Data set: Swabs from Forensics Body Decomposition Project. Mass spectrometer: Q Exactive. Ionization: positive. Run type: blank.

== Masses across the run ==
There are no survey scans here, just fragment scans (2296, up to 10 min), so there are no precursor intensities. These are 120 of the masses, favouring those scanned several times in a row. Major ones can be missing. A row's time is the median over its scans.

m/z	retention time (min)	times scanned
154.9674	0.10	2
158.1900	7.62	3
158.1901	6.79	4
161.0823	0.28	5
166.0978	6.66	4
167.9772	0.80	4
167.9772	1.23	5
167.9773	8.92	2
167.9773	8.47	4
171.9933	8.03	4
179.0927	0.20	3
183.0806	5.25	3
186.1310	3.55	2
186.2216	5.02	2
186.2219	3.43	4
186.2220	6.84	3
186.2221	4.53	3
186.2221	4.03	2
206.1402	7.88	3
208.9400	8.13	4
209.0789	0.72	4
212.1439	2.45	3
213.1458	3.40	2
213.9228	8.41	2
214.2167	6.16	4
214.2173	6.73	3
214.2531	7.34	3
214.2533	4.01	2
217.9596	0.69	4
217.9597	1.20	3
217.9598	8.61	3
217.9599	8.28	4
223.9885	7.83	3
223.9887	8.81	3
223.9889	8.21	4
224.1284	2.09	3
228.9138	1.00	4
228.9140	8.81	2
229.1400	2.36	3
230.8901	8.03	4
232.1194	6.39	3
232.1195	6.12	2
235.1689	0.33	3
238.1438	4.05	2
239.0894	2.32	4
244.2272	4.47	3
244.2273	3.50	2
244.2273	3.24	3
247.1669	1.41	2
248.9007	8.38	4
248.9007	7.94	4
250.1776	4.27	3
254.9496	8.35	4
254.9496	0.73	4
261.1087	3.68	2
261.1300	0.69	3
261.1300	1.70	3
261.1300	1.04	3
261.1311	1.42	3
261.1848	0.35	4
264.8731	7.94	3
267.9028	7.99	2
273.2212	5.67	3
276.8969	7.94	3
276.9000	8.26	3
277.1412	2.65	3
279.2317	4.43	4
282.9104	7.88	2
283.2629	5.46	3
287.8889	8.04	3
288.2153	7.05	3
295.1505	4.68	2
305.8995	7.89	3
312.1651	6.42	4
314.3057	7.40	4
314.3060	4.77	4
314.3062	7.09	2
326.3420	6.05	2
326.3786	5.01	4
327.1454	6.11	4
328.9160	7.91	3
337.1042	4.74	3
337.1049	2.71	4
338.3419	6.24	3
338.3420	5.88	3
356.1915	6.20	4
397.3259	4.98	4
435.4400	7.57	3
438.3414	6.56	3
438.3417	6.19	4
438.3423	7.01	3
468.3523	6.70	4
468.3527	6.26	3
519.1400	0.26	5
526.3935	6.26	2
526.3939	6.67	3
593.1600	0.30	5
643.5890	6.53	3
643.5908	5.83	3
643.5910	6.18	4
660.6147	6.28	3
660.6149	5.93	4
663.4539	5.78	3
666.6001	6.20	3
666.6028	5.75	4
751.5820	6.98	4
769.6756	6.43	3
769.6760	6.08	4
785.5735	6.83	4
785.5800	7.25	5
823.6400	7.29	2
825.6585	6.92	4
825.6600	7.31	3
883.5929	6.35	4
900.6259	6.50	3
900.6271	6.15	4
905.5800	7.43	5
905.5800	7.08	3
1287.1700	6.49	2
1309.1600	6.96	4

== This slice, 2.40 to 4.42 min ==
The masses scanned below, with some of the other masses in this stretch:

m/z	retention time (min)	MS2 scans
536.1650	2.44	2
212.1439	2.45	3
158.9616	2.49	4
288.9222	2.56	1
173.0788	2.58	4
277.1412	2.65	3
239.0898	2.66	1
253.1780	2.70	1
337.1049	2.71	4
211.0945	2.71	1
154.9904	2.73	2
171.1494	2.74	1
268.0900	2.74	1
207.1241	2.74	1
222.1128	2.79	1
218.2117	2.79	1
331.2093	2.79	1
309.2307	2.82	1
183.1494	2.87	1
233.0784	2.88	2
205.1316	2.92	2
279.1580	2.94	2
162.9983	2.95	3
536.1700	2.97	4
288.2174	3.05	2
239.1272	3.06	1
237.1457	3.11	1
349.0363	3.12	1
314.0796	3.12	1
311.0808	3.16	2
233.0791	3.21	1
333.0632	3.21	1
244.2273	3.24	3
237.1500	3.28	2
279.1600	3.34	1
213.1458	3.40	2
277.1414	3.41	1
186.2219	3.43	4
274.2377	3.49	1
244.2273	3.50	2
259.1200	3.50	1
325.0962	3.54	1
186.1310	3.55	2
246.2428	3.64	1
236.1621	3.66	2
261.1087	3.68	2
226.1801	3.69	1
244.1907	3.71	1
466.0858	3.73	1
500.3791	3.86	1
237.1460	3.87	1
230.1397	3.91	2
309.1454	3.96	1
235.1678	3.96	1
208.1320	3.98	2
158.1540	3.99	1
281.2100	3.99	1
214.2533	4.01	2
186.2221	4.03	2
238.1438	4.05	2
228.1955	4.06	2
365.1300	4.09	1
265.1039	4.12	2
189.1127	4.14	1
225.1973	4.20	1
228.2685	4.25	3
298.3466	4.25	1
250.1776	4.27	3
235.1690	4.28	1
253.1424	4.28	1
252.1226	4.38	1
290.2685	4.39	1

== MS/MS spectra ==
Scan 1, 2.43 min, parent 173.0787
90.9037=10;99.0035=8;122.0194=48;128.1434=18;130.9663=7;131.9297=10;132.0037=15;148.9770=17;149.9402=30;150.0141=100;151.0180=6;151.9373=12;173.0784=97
Ion formula probably C6H14NaO4+. The call may need more than this one scan. Some main peaks are unassigned, so the spectrum may be mixed.

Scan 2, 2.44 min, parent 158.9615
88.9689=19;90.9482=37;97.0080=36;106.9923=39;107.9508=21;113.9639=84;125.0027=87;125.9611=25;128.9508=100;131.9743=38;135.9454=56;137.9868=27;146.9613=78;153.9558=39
Likely salt cluster ion. (p = 0.80)

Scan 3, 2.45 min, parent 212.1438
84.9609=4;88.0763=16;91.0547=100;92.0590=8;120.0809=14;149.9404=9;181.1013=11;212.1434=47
Likely dibemethine, CN(Cc1ccccc1)Cc1ccccc1 (C15H17N, [M+H]+). (p = 0.77).
Peak assignments:
- 91.0547 C7H7+ benzyl/tropylium
- 120.0809 C8H10N+
- 181.1013 C14H13+
- 212.1434 C15H18N+ (precursor)
Possible structures for C15H17N [M+H]+ (probability):
- dibemethine, CN(Cc1ccccc1)Cc1ccccc1: 0.77
- not listed: 0.23

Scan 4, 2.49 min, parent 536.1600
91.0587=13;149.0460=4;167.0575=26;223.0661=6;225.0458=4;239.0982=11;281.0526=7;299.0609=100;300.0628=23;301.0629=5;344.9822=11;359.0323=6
Likely siloxane background ion. (p = 0.95)

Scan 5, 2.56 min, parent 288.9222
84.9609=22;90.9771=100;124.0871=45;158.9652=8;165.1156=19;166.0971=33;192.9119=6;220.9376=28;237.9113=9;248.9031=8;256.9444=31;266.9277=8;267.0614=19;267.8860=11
Likely inorganic or metal-containing ion. (p = 0.80)

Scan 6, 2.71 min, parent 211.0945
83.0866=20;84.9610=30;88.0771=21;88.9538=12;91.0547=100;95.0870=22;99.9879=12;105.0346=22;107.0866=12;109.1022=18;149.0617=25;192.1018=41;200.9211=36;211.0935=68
Ion formula probably C9H16NaO4+. This ion alone may not settle the call.

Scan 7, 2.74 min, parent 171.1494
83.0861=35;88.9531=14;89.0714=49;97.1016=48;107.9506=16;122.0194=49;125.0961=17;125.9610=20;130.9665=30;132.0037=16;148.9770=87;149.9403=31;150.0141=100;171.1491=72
Ion formula probably C9H19N2O+. The call may need more than this one scan. Some main peaks are unassigned, so the spectrum may be mixed.

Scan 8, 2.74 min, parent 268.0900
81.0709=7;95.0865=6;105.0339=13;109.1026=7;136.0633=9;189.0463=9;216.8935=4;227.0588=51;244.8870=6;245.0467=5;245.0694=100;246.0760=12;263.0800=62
Formula: undetermined. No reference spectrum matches.

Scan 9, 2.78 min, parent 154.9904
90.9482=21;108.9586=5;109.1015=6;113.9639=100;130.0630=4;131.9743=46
Likely iron adduct ion: FeC4H7N2O+. (p = 0.92)

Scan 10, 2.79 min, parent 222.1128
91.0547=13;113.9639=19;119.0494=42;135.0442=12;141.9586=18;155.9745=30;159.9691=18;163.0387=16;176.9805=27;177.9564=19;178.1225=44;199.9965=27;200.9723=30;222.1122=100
Ion formula C12H16NO3+; adduct and structure open.

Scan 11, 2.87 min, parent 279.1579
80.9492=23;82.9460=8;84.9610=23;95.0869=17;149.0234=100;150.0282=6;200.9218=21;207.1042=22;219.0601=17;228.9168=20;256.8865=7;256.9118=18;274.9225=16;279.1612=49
Formula: undetermined. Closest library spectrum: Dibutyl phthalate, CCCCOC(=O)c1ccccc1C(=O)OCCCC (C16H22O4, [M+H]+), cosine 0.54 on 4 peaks; too weak to name it.

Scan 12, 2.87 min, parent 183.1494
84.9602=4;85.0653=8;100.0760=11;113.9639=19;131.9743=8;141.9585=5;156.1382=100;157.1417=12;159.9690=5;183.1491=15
Likely formula C10H18N2O ([M+H]+, ion C10H19N2O+). This scan alone may not settle the call. (p = 0.92).
Peak assignments:
- 85.0653 C5H9O+
- 100.0760 C5H10NO+
- 156.1382 C9H18NO+
- 183.1491 C10H19N2O+ (precursor)

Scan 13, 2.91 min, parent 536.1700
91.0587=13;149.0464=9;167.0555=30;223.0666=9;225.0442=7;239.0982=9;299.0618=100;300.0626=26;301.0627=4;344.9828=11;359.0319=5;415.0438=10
Likely siloxane background ion. (p = 0.95)

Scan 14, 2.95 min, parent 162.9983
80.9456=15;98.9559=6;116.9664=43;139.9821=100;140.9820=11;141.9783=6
Likely inorganic or metal-containing ion. (p = 0.80)

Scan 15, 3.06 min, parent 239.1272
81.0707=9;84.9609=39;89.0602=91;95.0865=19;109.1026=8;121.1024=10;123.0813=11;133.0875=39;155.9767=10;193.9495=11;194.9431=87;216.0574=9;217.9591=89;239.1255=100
Fragments with one fitting formula: 123.0813 C8H11O+, 95.0865 C7H11+, 89.0602 C4H9O2+, 81.0707 C6H9+. Formula: undetermined. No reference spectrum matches.

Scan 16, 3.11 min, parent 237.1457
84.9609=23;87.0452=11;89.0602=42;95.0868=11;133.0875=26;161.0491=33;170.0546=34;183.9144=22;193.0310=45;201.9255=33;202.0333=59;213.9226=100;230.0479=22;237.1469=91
Fragments with one fitting formula: 89.0602 C4H9O2+. Formula: undetermined. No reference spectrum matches.

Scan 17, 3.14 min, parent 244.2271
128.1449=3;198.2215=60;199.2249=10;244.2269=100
Likely formula C14H29NO2 ([M+H]+, ion C14H30NO2+). (p = 0.78). Class: Carboxylic acids and derivatives. This scan alone may not settle the call.
Peak assignments:
- 198.2215 C13H28N+
- 244.2269 C14H30NO2+ (precursor)
Possible structures for C14H29NO2 [M+H]+ (probability):
- CCCCCCCCNC(C(=O)O)C(C)CC: 0.18
- 2-Amino-tetradecanoic acid, CCCCCCCCCCCCC(N)C(=O)O: 0.03
- not listed: 0.79

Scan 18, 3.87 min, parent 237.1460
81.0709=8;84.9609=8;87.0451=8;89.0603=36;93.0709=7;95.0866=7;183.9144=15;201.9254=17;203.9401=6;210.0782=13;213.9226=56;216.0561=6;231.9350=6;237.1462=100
Ion formula C12H22NaO3+; adduct and structure open. This ion alone may not settle the call.

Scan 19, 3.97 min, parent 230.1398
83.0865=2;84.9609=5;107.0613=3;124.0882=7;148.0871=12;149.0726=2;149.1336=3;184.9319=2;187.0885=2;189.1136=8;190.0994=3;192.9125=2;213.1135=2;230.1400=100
Ion formula probably C12H16N5+.

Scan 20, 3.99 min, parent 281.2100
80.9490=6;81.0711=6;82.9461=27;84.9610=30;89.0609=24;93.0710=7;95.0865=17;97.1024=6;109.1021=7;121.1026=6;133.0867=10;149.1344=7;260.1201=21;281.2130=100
Fragments with one fitting formula: 133.0867 C6H13O3+. Formula: undetermined. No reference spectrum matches.

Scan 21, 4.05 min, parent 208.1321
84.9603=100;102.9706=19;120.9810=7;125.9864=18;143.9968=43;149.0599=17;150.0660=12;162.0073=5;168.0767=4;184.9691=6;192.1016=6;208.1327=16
Ion formula probably C12H18NO2+. Some main peaks are unassigned, so the spectrum may be mixed.

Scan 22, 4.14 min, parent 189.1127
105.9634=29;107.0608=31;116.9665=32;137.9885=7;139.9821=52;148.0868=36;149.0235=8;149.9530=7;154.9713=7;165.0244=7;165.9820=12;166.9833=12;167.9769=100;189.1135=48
Ion formula probably C9H17O4+. Some main peaks are unassigned, so the spectrum may be mixed.

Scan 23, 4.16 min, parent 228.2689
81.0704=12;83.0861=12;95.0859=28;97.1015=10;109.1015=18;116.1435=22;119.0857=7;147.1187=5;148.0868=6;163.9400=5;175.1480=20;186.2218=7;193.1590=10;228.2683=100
Ion formula C15H34N+; adduct and structure open.

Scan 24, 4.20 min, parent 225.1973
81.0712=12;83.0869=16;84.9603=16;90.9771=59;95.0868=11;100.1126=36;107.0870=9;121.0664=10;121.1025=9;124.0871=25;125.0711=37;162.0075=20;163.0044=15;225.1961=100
Ion formula probably C13H25N2O+. The call may need more than this one scan.

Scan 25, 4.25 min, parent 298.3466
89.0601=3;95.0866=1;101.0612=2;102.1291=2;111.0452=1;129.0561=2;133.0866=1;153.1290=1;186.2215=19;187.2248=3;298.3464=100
Ion formula probably C20H44N+. (p = 0.66).
Peak assignments:
- 186.2215 C12H28N+
- 298.3464 C20H44N+ (precursor)

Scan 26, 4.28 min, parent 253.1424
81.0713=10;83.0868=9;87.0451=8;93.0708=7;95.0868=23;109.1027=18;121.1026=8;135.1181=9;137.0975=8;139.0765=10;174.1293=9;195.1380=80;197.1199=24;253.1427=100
Ion formula probably C14H21O4+. The call may need more than this one scan. (p = 0.82).
Peak assignments:
- 87.0451 C4H7O2+
- 93.0708 C7H9+
- 135.1181 C10H15+
- 139.0765 C8H11O2+
- 195.1380 C12H19O2+
- 253.1427 C14H21O4+ (precursor)

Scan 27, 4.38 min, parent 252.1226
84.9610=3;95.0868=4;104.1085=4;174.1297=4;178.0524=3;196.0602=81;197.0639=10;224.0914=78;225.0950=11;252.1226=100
Losses from the precursor: C2H4 to 224.0914, C4H8 to 196.0602. Tentative formulas, best first: C13H18NO4+ 0.70. If C13H18NO4+: assigned ions: 224.0914 C11H14NO4+, 196.0602 C9H10NO4+. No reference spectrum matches.

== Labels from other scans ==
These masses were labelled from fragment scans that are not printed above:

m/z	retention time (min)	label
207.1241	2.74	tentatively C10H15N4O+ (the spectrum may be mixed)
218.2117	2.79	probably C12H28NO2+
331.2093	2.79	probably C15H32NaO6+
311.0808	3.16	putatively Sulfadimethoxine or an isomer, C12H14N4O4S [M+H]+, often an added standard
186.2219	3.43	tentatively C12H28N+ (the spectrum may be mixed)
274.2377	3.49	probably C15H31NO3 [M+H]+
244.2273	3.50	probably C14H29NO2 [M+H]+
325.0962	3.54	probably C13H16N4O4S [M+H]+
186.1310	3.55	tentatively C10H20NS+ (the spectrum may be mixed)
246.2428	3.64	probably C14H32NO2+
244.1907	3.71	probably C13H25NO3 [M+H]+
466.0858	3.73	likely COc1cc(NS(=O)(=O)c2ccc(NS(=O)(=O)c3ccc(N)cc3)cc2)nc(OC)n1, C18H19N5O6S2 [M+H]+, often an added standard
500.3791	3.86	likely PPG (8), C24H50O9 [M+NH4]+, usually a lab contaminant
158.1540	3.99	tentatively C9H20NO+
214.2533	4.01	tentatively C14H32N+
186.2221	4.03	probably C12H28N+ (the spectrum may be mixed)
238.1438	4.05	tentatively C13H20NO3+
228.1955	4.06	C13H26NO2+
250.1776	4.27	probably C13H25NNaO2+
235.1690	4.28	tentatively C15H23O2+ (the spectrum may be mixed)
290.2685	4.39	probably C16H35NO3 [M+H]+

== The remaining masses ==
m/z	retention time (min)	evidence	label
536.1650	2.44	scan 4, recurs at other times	probably a siloxane background ion (perhaps background, or a peak's tail)
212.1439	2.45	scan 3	likely dibemethine, C15H17N [M+H]+
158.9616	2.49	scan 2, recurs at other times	probably a salt cluster ion (perhaps background, or a peak's tail)
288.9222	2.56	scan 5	probably an inorganic or metal-containing ion
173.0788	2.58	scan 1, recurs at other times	tentatively C6H14NaO4+ (the spectrum may be mixed) (perhaps background, or a peak's tail)
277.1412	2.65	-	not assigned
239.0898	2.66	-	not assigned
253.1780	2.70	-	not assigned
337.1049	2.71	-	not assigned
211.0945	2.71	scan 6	tentatively C9H16NaO4+
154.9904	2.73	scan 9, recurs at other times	probably an iron adduct ion (perhaps background, or a peak's tail)
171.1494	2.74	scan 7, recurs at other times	tentatively C9H19N2O+ (the spectrum may be mixed) (perhaps background, or a peak's tail)
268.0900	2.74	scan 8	not assigned
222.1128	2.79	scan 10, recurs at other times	probably C12H16NO3+ (perhaps background, or a peak's tail)
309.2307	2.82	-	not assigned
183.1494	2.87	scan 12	probably C10H18N2O [M+H]+
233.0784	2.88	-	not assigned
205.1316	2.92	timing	probably [M+Na]+ of the molecule that gives 183.1494 (C10H18N2O)
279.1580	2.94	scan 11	not assigned
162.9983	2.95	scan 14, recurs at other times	probably an inorganic or metal-containing ion (perhaps background, or a peak's tail)
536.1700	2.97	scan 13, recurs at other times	probably a siloxane background ion (perhaps background, or a peak's tail)
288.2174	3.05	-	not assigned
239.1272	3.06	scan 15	not assigned
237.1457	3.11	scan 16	not assigned
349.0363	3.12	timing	probably [M+K]+ of the molecule that gives 311.0808 (putatively Sulfadimethoxine or an isomer), often an added standard
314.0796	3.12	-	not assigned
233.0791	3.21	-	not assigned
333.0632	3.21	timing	probably [M+Na]+ of the molecule that gives 311.0808 (putatively Sulfadimethoxine or an isomer), often an added standard
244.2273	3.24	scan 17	probably C14H29NO2 [M+H]+
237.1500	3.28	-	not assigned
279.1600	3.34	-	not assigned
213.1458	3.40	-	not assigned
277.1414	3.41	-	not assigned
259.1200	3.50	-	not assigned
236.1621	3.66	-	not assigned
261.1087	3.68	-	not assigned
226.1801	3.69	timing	probably [M+H-H2O]+ of the molecule that gives 244.1907 (C13H25NO3)
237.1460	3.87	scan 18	probably C12H22NaO3+
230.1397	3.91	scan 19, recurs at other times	tentatively C12H16N5+ (perhaps background, or a peak's tail)
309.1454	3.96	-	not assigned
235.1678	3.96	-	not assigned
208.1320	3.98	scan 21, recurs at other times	tentatively C12H18NO2+ (the spectrum may be mixed) (perhaps background, or a peak's tail)
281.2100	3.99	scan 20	not assigned
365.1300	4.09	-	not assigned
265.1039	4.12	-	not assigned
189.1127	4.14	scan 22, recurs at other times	tentatively C9H17O4+ (the spectrum may be mixed) (perhaps background, or a peak's tail)
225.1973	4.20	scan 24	tentatively C13H25N2O+
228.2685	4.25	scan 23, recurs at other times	probably C15H34N+ (perhaps background, or a peak's tail)
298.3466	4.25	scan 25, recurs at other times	tentatively C20H44N+ (perhaps background, or a peak's tail)
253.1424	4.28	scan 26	tentatively C14H21O4+
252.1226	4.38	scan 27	not assigned

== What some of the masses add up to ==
- At 2.87 min, 2 masses probably come from one molecule, C10H18N2O: 183.1494 [M+H]+ and 205.1316 [M+Na]+.
- At 3.16 min, 3 masses probably come from one molecule, putatively Sulfadimethoxine or an isomer (C12H14N4O4S), often an added standard: 311.0808 [M+H]+, 333.0632 [M+Na]+ and 349.0363 [M+K]+.
- At 3.71 min, 2 masses probably come from one molecule, C13H25NO3: 244.1907 [M+H]+ and 226.1801 [M+H-H2O]+.